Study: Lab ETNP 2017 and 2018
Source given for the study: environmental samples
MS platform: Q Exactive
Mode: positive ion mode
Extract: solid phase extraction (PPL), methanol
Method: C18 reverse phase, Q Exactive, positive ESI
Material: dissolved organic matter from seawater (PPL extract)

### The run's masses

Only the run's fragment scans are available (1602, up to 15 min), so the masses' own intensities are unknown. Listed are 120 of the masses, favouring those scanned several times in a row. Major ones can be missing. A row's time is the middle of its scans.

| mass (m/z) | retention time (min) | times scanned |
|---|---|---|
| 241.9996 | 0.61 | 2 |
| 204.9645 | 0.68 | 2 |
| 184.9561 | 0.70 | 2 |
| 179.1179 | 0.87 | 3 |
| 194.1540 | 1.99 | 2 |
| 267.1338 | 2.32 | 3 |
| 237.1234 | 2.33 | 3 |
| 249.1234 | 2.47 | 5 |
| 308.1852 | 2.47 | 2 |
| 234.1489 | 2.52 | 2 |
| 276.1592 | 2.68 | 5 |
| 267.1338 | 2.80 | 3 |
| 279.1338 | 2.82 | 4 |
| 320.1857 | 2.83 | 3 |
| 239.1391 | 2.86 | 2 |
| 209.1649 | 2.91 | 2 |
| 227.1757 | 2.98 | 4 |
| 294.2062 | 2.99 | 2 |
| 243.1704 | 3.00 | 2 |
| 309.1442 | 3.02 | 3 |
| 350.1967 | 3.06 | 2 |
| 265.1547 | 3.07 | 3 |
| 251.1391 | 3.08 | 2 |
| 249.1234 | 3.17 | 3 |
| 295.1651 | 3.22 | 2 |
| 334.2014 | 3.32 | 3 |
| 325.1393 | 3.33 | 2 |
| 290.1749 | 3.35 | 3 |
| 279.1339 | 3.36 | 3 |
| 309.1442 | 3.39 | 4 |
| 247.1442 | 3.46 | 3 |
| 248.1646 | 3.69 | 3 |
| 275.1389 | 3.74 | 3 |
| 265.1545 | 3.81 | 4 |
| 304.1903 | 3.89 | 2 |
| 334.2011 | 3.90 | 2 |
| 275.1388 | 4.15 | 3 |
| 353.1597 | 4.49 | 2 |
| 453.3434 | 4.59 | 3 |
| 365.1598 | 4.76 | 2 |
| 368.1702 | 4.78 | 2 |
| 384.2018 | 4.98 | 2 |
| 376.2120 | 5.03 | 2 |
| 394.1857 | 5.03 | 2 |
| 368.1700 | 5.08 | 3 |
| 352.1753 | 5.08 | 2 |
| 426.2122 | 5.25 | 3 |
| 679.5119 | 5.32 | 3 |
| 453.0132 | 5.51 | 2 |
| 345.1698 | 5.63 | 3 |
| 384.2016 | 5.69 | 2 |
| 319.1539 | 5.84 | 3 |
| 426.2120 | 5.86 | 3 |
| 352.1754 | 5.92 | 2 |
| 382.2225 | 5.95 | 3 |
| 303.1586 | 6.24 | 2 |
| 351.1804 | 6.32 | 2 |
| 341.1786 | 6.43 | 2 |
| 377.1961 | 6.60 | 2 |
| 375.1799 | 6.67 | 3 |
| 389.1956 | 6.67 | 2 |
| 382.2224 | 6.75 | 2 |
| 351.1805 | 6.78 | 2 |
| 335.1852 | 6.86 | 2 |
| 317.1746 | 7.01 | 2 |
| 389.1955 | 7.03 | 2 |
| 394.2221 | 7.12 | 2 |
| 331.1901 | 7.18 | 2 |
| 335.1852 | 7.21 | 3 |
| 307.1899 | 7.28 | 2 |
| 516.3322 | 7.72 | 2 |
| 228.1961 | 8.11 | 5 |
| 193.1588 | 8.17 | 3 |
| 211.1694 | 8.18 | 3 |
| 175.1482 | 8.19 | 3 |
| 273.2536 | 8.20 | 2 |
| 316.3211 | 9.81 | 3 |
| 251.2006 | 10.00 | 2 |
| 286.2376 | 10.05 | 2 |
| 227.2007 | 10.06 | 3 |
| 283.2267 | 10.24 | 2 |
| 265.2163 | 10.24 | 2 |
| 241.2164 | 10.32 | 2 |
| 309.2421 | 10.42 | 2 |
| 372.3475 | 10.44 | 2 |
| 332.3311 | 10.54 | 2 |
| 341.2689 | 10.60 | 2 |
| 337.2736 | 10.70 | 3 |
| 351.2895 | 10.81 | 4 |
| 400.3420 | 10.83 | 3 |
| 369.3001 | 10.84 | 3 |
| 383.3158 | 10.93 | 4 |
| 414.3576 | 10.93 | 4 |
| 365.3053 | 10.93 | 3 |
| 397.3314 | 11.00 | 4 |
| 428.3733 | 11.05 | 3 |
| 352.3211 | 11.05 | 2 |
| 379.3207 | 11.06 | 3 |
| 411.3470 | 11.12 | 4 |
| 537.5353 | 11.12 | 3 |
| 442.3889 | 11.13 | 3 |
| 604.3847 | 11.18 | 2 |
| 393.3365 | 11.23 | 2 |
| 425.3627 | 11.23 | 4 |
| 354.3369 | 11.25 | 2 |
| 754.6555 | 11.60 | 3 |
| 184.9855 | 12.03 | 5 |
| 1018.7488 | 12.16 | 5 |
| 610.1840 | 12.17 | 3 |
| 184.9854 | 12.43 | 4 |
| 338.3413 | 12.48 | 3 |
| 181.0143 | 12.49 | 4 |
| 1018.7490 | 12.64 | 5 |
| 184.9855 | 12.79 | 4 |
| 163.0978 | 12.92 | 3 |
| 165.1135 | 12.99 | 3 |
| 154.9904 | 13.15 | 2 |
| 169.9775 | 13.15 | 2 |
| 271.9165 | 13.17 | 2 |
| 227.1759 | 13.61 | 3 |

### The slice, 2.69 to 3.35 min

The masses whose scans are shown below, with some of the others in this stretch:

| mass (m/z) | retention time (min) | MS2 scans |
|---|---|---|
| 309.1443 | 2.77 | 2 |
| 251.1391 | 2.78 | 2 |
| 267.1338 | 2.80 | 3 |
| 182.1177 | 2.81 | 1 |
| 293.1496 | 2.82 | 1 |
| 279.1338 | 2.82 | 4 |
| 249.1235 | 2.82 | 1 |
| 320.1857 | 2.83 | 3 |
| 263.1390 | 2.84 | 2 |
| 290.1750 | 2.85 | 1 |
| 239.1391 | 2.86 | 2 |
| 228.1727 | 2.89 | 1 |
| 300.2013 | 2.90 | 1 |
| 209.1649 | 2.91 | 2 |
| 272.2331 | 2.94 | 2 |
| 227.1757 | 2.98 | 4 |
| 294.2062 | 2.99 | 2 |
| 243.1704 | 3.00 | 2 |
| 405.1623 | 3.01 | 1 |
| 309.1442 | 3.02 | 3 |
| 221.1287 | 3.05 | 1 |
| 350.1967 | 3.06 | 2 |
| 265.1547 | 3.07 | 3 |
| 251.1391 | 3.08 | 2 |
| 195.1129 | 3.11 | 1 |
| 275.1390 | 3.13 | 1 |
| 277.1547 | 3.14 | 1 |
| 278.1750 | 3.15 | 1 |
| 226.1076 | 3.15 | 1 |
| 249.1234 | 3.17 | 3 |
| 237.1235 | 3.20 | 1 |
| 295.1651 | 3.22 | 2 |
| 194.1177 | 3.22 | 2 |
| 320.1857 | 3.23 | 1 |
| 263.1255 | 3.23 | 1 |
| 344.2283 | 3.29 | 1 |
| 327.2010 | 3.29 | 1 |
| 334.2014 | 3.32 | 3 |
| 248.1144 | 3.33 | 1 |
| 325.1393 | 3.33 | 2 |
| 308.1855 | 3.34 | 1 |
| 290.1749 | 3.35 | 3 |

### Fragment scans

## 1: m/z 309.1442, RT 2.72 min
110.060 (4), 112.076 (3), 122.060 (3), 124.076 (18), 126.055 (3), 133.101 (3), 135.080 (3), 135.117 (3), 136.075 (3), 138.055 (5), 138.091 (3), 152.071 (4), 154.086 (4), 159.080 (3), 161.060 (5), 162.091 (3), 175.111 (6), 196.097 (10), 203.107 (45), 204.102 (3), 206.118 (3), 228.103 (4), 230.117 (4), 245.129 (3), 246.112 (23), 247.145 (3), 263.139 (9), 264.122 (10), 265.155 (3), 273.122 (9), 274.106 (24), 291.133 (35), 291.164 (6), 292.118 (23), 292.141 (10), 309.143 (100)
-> The ion is C15H21N2O5+.
Assigned peaks:
  309.143 precursor
  292.141 C15H20N2O4+•
  292.118 C15H18NO5+ loss of NH3
  291.133 C15H19N2O4+ loss of H2O
  265.155 C14H21N2O3+ loss of CO2
  264.122 C14H18NO4+ loss of CH3NO
  263.139 C14H19N2O3+ loss of CH2O2
  247.145 C14H19N2O2+ loss of CH2O3
  246.112 C14H16NO3+ loss of CH5NO2
  245.129 C14H17N2O2+ loss of CH2O2 + H2O
  230.117 C14H16NO2+ loss of CH5NO3
  206.118 C12H16NO2+
  204.102 C12H14NO2+
  203.107 C13H15O2+
  196.097 C10H14NO3+
  175.111 C12H15O+
  162.091 C10H12NO+
  161.060 C10H9O2+
  159.080 C11H11O+
  154.086 C8H12NO2+
  152.071 C8H10NO2+
  138.091 C8H12NO+
  138.055 C7H8NO2+
  136.075 C8H10NO+
  135.117 C10H15+
  135.080 C9H11O+
  133.101 C10H13+
  126.055 C6H8NO2+
  124.076 C7H10NO+
  122.060 C7H8NO+
  112.076 C6H10NO+
  110.060 C6H8NO+

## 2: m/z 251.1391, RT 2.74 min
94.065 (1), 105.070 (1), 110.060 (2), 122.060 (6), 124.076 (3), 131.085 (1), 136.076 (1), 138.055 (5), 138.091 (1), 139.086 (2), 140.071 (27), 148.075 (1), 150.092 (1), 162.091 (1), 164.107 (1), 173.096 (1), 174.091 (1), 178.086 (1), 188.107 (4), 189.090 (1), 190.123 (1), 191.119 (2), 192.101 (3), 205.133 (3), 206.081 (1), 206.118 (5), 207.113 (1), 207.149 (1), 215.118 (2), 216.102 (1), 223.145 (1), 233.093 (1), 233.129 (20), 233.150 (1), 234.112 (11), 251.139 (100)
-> Likely formula C13H18N2O3 ([M+H]+, ion C13H19N2O3+).
Assigned peaks:
  251.139 precursor
  234.112 C13H16NO3+ loss of NH3
  233.129 C13H17N2O2+ loss of H2O
  223.145 C12H19N2O2+ loss of CO
  216.102 C13H14NO2+ loss of H2O + NH3
  215.118 C13H15N2O+ loss of 2 H2O
  206.118 C12H16NO2+ loss of CH3NO
  205.133 C12H17N2O+ loss of CH2O2
  192.101 C11H14NO2+ loss of C2H5NO
  191.119 C11H15N2O+ loss of C2H4O2
  189.090 C12H13O2+ loss of CH6N2O
  188.107 C12H14NO+ loss of CH5NO2
  164.107 C10H14NO+ loss of C3H5NO2
  140.071 C7H10NO2+
  139.086 C7H11N2O+
  138.091 C8H12NO+
  138.055 C7H8NO2+
  124.076 C7H10NO+
  122.060 C7H8NO+
  110.060 C6H8NO+
  94.065 C6H8N+

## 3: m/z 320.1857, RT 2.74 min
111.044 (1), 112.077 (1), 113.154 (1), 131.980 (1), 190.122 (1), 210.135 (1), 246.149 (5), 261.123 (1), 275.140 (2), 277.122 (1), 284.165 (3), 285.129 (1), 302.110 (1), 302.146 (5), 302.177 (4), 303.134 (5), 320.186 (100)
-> The ion is C18H26NO4+. This scan alone may not settle the call.

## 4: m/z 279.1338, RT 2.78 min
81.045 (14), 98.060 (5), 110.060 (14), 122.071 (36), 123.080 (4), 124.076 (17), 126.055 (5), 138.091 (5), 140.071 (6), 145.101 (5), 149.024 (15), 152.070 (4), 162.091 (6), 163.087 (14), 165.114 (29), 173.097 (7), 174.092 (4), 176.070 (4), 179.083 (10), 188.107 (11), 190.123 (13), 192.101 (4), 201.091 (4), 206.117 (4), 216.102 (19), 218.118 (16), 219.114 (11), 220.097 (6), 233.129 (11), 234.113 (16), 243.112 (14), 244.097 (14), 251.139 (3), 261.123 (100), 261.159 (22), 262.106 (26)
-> Mass differences fit H2O to 261.123, H2O + NH3 to 244.097, 2 H2O to 243.112, CH3NO to 234.113. By mass alone: 140.071 C7H10NO2+, 124.076 C7H10NO+, 122.071 C6H8N3+, 110.060 C6H8NO+, 98.060 C5H8NO+, 81.045 C4H5N2+.

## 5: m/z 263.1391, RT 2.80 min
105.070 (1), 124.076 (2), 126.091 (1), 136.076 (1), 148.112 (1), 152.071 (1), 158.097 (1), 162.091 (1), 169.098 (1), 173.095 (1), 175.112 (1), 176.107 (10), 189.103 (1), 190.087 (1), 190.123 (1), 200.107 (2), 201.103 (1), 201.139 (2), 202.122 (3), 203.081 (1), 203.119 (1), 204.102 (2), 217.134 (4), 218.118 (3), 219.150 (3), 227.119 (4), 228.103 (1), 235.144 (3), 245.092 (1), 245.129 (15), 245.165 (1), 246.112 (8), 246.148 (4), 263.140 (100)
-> The ion is C14H19N2O3+.
Assigned peaks:
  263.140 precursor
  246.112 C14H16NO3+ loss of NH3
  245.129 C14H17N2O2+ loss of H2O
  235.144 C13H19N2O2+ loss of CO
  228.103 C14H14NO2+ loss of H2O + NH3
  227.119 C14H15N2O+ loss of 2 H2O
  219.150 C13H19N2O+ loss of CO2
  218.118 C13H16NO2+ loss of CH3NO
  217.134 C13H17N2O+ loss of CH2O2
  204.102 C12H14NO2+ loss of C2H5NO
  203.119 C12H15N2O+ loss of C2H4O2
  203.081 C11H11N2O2+ loss of C3H8O
  202.122 C13H16NO+ loss of CH3NO2
  201.139 C13H17N2+ loss of CH2O3
  200.107 C13H14NO+ loss of CH5NO2
  190.123 C12H16NO+ loss of C2H3NO2
  190.087 C11H12NO2+ loss of C3H7NO
  176.107 C11H14NO+ loss of C3H5NO2
  175.112 C12H15O+ loss of C2H4N2O2
  169.098 C8H13N2O2+ loss of C6H6O
  162.091 C10H12NO+
  152.071 C8H10NO2+
  136.076 C8H10NO+
  126.091 C7H12NO+
  124.076 C7H10NO+

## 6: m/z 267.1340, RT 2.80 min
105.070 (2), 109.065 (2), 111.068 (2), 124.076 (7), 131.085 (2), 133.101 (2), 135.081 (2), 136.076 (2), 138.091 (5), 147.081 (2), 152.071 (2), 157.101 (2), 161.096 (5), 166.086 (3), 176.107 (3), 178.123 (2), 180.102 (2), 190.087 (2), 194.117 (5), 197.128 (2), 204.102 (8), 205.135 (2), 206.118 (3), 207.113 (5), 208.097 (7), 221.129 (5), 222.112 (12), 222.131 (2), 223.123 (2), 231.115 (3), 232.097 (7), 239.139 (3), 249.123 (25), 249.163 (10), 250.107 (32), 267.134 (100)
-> The ion is C13H19N2O4+.
Assigned peaks:
  267.134 precursor
  250.107 C13H16NO4+ loss of NH3
  249.123 C13H17N2O3+ loss of H2O
  239.139 C12H19N2O3+ loss of CO
  232.097 C13H14NO3+ loss of H2O + NH3
  222.112 C12H16NO3+ loss of CH3NO
  221.129 C12H17N2O2+ loss of CH2O2
  208.097 C11H14NO3+ loss of C2H5NO
  207.113 C11H15N2O2+ loss of C2H4O2
  206.118 C12H16NO2+ loss of CH3NO2
  204.102 C12H14NO2+ loss of CH5NO2
  197.128 C10H17N2O2+ loss of C3H2O2
  194.117 C11H16NO2+ loss of C2H3NO2
  190.087 C11H12NO2+ loss of C2H7NO2
  180.102 C10H14NO2+ loss of C3H5NO2
  178.123 C11H16NO+ loss of C2H3NO3
  176.107 C11H14NO+ loss of C2H5NO3
  166.086 C9H12NO2+
  161.096 C11H13O+
  157.101 C12H13+
  152.071 C8H10NO2+
  147.081 C10H11O+
  138.091 C8H12NO+
  136.076 C8H10NO+
  135.081 C9H11O+
  133.101 C10H13+
  131.085 C10H11+
  124.076 C7H10NO+
  109.065 C7H9O+
  105.070 C8H9+

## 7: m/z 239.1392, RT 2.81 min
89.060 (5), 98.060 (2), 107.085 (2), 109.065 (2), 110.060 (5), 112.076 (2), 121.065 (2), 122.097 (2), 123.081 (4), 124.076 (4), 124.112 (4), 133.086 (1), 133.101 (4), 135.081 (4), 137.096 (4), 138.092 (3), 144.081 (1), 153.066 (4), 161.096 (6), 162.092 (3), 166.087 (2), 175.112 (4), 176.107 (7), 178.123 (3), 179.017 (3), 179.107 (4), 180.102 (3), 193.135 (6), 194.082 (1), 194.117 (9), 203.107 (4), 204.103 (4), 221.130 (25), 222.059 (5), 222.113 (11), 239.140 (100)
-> The ion is C12H19N2O3+.
Assigned peaks:
  239.140 precursor
  222.113 C12H16NO3+ loss of NH3
  194.117 C11H16NO2+ loss of CH3NO
  194.082 C10H12NO3+ loss of C2H7N
  180.102 C10H14NO2+ loss of C2H5NO
  179.107 C11H15O2+ loss of CH4N2O
  178.123 C11H16NO+ loss of CH3NO2
  176.107 C11H14NO+ loss of CH5NO2
  166.087 C9H12NO2+ loss of C3H7NO
  162.092 C10H12NO+ loss of C2H7NO2
  161.096 C11H13O+ loss of CH6N2O2
  153.066 C7H9N2O2+ loss of C5H10O
  144.081 C10H10N+
  138.092 C8H12NO+
  137.096 C9H13O+
  135.081 C9H11O+
  133.101 C10H13+
  124.112 C8H14N+
  124.076 C7H10NO+
  123.081 C8H11O+
  122.097 C8H12N+
  121.065 C8H9O+
  112.076 C6H10NO+
  110.060 C6H8NO+
  109.065 C7H9O+
  107.085 C8H11+
  98.060 C5H8NO+

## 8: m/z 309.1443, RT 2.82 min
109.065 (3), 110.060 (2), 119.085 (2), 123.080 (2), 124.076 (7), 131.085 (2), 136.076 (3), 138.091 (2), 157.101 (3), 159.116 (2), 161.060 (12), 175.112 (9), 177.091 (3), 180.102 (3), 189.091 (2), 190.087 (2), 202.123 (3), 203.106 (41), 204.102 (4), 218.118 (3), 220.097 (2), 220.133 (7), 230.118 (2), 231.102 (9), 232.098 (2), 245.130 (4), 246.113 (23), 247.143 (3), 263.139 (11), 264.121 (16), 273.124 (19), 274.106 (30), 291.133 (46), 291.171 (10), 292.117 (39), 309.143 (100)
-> Likely formula C15H20N2O5 ([M+H]+, ion C15H21N2O5+).
Assigned peaks:
  309.143 precursor
  291.133 C15H19N2O4+ loss of H2O
  274.106 C15H16NO4+ loss of H2O + NH3
  273.124 C15H17N2O3+ loss of 2 H2O
  263.139 C14H19N2O3+ loss of CH2O2
  247.143 C14H19N2O2+ loss of CH2O3
  246.113 C14H16NO3+ loss of CH5NO2
  232.098 C13H14NO3+ loss of C2H7NO2
  231.102 C14H15O3+ loss of CH6N2O2
  230.118 C14H16NO2+ loss of CH5NO3
  220.133 C13H18NO2+ loss of C2H3NO3
  220.097 C12H14NO3+ loss of C3H7NO2
  218.118 C13H16NO2+ loss of C2H5NO3
  204.102 C12H14NO2+
  203.106 C13H15O2+
  202.123 C13H16NO+
  190.087 C11H12NO2+
  189.091 C12H13O2+
  180.102 C10H14NO2+
  177.091 C11H13O2+
  175.112 C12H15O+
  161.060 C10H9O2+
  159.116 C12H15+
  157.101 C12H13+
  138.091 C8H12NO+
  136.076 C8H10NO+
  131.085 C10H11+
  124.076 C7H10NO+
  123.080 C8H11O+
  119.085 C9H11+
  110.060 C6H8NO+
  109.065 C7H9O+

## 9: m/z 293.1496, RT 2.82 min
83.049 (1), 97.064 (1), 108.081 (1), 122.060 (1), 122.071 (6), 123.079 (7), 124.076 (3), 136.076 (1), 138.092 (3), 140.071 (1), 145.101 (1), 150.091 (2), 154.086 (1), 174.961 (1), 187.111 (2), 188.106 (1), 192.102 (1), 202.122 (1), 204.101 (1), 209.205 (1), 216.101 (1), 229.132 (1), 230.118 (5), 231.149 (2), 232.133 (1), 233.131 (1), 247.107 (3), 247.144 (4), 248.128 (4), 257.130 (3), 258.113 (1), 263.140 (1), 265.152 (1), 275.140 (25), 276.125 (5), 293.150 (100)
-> The ion is C15H21N2O4+.
Candidates for C15H20N2O4 [M+H]+, with the chance of each:
  Bripiodionen, CC(C)C1OC(=C2C(=O)C(CC(N)=O)N=C2O)C=CC1C: 0.08
  Epiderstatin, CC1CC(C)C(O)=NC1=CC(=O)CC1CC(=O)N=C(O)C1: 0.04
  none of these: 0.88
Assigned peaks:
  293.150 precursor
  275.140 C15H19N2O3+ loss of H2O
  263.140 C14H19N2O3+ loss of CH2O
  258.113 C15H16NO3+ loss of H2O + NH3
  248.128 C14H18NO3+ loss of CH3NO
  247.144 C14H19N2O2+ loss of CH2O2
  232.133 C14H18NO2+ loss of CH3NO2
  231.149 C14H19N2O+ loss of CH2O3
  230.118 C14H16NO2+ loss of CH5NO2
  216.101 C13H14NO2+ loss of C2H7NO2
  202.122 C13H16NO+ loss of C2H5NO3
  192.102 C11H14NO2+
  187.111 C13H15O+
  150.091 C9H12NO+
  145.101 C11H13+
  138.092 C8H12NO+
  136.076 C8H10NO+
  124.076 C7H10NO+
  122.060 C7H8NO+

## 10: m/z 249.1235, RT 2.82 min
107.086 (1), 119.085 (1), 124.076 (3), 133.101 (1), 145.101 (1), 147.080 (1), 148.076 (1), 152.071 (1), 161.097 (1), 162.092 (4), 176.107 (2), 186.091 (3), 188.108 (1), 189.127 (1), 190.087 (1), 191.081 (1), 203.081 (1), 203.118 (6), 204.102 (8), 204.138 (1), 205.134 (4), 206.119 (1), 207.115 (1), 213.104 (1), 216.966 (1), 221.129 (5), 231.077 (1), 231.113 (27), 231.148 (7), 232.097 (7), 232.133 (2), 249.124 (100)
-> The ion is C13H17N2O3+.
Assigned peaks:
  249.124 precursor
  232.097 C13H14NO3+ loss of NH3
  231.113 C13H15N2O2+ loss of H2O
  221.129 C12H17N2O2+ loss of CO
  205.134 C12H17N2O+ loss of CO2
  204.102 C12H14NO2+ loss of CH3NO
  203.118 C12H15N2O+ loss of CH2O2
  190.087 C11H12NO2+ loss of C2H5NO
  188.108 C12H14NO+ loss of CH3NO2
  186.091 C12H12NO+ loss of CH5NO2
  176.107 C11H14NO+ loss of C2H3NO2
  162.092 C10H12NO+ loss of C3H5NO2
  161.097 C11H13O+ loss of C2H4N2O2
  152.071 C8H10NO2+ loss of C5H7NO
  148.076 C9H10NO+
  147.080 C10H11O+
  145.101 C11H13+
  124.076 C7H10NO+
  119.085 C9H11+

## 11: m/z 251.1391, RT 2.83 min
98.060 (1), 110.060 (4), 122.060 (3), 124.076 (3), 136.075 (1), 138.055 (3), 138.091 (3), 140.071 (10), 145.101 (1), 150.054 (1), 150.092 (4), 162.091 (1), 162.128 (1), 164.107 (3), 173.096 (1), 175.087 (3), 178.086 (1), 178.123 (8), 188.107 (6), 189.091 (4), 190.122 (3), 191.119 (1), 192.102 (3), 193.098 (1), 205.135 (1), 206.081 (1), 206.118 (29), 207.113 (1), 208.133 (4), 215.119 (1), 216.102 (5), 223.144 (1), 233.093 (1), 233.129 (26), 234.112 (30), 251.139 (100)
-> Likely formula C13H18N2O3 ([M+H]+, ion C13H19N2O3+).
Assigned peaks:
  251.139 precursor
  234.112 C13H16NO3+ loss of NH3
  233.129 C13H17N2O2+ loss of H2O
  216.102 C13H14NO2+ loss of H2O + NH3
  208.133 C12H18NO2+ loss of HNCO
  206.118 C12H16NO2+ loss of CH3NO
  192.102 C11H14NO2+ loss of C2H5NO
  190.122 C12H16NO+ loss of CH3NO2
  189.091 C12H13O2+ loss of CH6N2O
  188.107 C12H14NO+ loss of CH5NO2
  178.123 C11H16NO+ loss of C2H3NO2
  175.087 C10H11N2O+ loss of C3H8O2
  173.096 C12H13O+ loss of CH6N2O2
  164.107 C10H14NO+ loss of C3H5NO2
  150.092 C9H12NO+
  140.071 C7H10NO2+
  138.091 C8H12NO+
  138.055 C7H8NO2+
  136.075 C8H10NO+
  124.076 C7H10NO+
  122.060 C7H8NO+
  110.060 C6H8NO+

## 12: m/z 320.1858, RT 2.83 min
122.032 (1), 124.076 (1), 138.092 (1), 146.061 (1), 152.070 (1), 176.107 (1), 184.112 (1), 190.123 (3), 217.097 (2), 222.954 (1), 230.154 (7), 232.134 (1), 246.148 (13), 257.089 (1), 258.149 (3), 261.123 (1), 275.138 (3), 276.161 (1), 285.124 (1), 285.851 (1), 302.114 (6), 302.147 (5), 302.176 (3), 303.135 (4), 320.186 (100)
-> The ion is C18H26NO4+.
Assigned peaks:
  320.186 precursor
  258.149 C16H20NO2+ loss of C2H6O2
  246.148 C15H20NO2+ loss of C3H6O2
  232.134 C14H18NO2+ loss of C4H8O2
  230.154 C15H20NO+ loss of C3H6O3
  190.123 C12H16NO+
  184.112 C13H14N+
  176.107 C11H14NO+
  152.070 C8H10NO2+
  146.061 C9H8NO+
  138.092 C8H12NO+
  124.076 C7H10NO+

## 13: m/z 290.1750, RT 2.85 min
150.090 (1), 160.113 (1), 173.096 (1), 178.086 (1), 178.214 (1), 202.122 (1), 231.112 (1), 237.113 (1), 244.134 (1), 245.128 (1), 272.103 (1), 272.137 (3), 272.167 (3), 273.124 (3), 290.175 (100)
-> Ion formula probably C17H24NO3+. Another ion of the same compound would help confirm this.

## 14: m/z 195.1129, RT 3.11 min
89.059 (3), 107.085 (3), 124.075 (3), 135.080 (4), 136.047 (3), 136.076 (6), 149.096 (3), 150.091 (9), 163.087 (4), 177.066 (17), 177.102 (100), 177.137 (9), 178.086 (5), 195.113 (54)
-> The ion is C10H15N2O2+.
Assigned peaks:
  195.113 precursor
  178.086 C10H12NO2+ loss of NH3
  177.102 C10H13N2O+ loss of H2O
  163.087 C9H11N2O+ loss of CH4O
  150.091 C9H12NO+ loss of CH3NO
  136.076 C8H10NO+ loss of C2H5NO
  135.080 C9H11O+ loss of CH4N2O

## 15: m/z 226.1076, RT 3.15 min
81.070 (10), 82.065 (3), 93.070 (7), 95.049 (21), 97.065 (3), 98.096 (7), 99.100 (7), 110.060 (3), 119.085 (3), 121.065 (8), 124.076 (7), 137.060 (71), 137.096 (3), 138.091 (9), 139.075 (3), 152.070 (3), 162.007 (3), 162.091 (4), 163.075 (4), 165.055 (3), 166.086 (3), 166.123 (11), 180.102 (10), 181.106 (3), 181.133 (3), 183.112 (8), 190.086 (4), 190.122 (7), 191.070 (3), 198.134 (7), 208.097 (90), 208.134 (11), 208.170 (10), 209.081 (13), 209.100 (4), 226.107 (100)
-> Likely formula C11H15NO4 ([M+H]+, ion C11H16NO4+).
Assigned peaks:
  226.107 precursor
  209.081 C11H13O4+ loss of NH3
  208.097 C11H14NO3+ loss of H2O
  190.086 C11H12NO2+ loss of 2 H2O
  180.102 C10H14NO2+ loss of CH2O2
  163.075 C10H11O2+ loss of CH5NO2
  162.091 C10H12NO+ loss of CH2O2 + H2O
  138.091 C8H12NO+ loss of C3H4O3
  137.060 C8H9O2+ loss of C3H7NO2
  124.076 C7H10NO+
  121.065 C8H9O+
  98.096 C6H12N+
  95.049 C6H7O+
  93.070 C7H9+
  81.070 C6H9+

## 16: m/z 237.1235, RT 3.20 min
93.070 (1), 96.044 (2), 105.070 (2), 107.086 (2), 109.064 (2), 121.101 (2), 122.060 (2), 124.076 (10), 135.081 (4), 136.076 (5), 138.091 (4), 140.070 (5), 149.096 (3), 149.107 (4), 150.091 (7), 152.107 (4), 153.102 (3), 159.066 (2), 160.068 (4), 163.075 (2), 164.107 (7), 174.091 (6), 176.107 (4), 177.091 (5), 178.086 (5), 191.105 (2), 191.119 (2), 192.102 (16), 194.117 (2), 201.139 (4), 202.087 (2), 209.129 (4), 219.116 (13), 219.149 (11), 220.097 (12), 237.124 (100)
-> The ion is C12H17N2O3+.
Assigned peaks:
  237.124 precursor
  220.097 C12H14NO3+ loss of NH3
  209.129 C11H17N2O2+ loss of CO
  202.087 C12H12NO2+ loss of H2O + NH3
  194.117 C11H16NO2+ loss of HNCO
  192.102 C11H14NO2+ loss of CH3NO
  178.086 C10H12NO2+ loss of C2H5NO
  177.091 C11H13O2+ loss of CH4N2O
  176.107 C11H14NO+ loss of CH3NO2
  174.091 C11H12NO+ loss of CH5NO2
  164.107 C10H14NO+ loss of C2H3NO2
  163.075 C10H11O2+ loss of C2H6N2O
  153.102 C8H13N2O+ loss of C4H4O2
  152.107 C9H14NO+ loss of C3H3NO2
  150.091 C9H12NO+ loss of C3H5NO2
  149.107 C9H13N2+ loss of C3H4O3
  149.096 C10H13O+ loss of C2H4N2O2
  140.070 C7H10NO2+ loss of C5H7NO
  138.091 C8H12NO+ loss of C4H5NO2
  136.076 C8H10NO+
  135.081 C9H11O+
  124.076 C7H10NO+
  122.060 C7H8NO+
  121.101 C9H13+
  109.064 C7H9O+
  107.086 C8H11+
  105.070 C8H9+
  96.044 C5H6NO+
  93.070 C7H9+

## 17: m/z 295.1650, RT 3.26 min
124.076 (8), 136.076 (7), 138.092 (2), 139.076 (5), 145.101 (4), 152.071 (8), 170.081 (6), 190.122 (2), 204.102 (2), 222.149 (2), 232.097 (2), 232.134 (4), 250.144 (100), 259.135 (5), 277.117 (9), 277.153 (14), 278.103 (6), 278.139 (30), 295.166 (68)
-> The ion is C15H23N2O4+.
Assigned peaks:
  295.166 precursor
  278.139 C15H20NO4+ loss of NH3
  250.144 C14H20NO3+ loss of CH3NO
  232.134 C14H18NO2+ loss of CH5NO2
  170.081 C8H12NO3+
  152.071 C8H10NO2+
  145.101 C11H13+
  139.076 C8H11O2+
  136.076 C8H10NO+
  124.076 C7H10NO+

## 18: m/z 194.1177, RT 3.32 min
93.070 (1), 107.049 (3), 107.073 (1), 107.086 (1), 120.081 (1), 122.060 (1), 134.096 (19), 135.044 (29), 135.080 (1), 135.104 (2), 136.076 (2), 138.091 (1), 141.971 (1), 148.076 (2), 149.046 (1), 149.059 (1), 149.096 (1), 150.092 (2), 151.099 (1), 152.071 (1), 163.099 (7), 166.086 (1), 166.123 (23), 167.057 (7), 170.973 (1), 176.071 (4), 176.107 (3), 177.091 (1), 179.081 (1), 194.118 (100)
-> The ion is C11H16NO2+.
Assigned peaks:
  194.118 precursor
  176.107 C11H14NO+ loss of H2O
  166.123 C10H16NO+ loss of CO
  166.086 C9H12NO2+ loss of C2H4
  163.099 C10H13NO+•
  150.092 C9H12NO+ loss of C2H4O
  148.076 C9H10NO+ loss of C2H6O
  136.076 C8H10NO+ loss of C3H6O
  135.044 C8H7O2+ loss of C3H9N
  134.096 C9H12N+ loss of C2H4O2
  107.086 C8H11+ loss of C3H5NO2
  107.049 C7H7O+ loss of C4H9NO

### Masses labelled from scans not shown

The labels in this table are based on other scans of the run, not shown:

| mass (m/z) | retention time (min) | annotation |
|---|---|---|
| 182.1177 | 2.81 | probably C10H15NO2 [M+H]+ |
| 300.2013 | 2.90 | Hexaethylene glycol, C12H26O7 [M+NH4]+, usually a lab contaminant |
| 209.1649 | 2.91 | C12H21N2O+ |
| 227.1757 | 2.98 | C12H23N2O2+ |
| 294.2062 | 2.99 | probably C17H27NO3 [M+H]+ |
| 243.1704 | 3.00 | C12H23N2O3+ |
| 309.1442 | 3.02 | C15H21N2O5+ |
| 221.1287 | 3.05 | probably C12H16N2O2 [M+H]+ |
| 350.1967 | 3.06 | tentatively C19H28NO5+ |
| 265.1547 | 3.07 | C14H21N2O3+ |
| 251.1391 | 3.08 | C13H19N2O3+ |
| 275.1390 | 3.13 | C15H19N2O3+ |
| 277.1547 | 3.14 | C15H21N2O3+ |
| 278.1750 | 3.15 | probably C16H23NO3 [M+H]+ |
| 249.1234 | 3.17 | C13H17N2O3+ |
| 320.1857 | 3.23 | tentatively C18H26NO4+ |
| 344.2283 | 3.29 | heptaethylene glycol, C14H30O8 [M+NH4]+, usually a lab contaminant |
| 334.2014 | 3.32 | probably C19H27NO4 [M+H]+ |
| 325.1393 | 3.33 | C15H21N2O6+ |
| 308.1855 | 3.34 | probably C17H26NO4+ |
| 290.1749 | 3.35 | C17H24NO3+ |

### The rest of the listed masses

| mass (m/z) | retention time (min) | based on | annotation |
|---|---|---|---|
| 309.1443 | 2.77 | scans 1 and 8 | probably C15H20N2O5 [M+H]+ |
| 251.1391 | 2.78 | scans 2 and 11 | probably C13H18N2O3 [M+H]+ |
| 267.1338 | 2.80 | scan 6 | C13H19N2O4+ |
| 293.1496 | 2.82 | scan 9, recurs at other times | C15H21N2O4+ (perhaps background, or a peak's tail) |
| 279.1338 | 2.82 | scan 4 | unknown |
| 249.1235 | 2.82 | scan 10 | C13H17N2O3+ |
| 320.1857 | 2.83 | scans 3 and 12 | probably C18H26NO4+ |
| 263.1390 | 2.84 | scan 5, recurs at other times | C14H19N2O3+ (perhaps background, or a peak's tail) |
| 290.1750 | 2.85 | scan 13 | tentatively C17H24NO3+ |
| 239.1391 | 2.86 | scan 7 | C12H19N2O3+ |
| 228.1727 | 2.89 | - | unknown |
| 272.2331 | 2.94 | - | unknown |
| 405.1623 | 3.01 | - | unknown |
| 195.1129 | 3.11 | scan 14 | C10H15N2O2+ |
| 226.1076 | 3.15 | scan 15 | probably C11H15NO4 [M+H]+ |
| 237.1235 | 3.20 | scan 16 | C12H17N2O3+ |
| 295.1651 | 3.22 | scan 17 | C15H23N2O4+ |
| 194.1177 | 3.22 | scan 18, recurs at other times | C11H16NO2+ (perhaps background, or a peak's tail) |
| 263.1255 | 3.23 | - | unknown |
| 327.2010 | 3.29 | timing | probably [M+H]+ of the molecule that gives 344.2283 (heptaethylene glycol), usually a lab contaminant |
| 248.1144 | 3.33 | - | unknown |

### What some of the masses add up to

- At 3.29 min, 2 masses probably come from one molecule, heptaethylene glycol (C14H30O8), usually a lab contaminant: 344.2283 [M+NH4]+ and 327.2010 [M+H]+.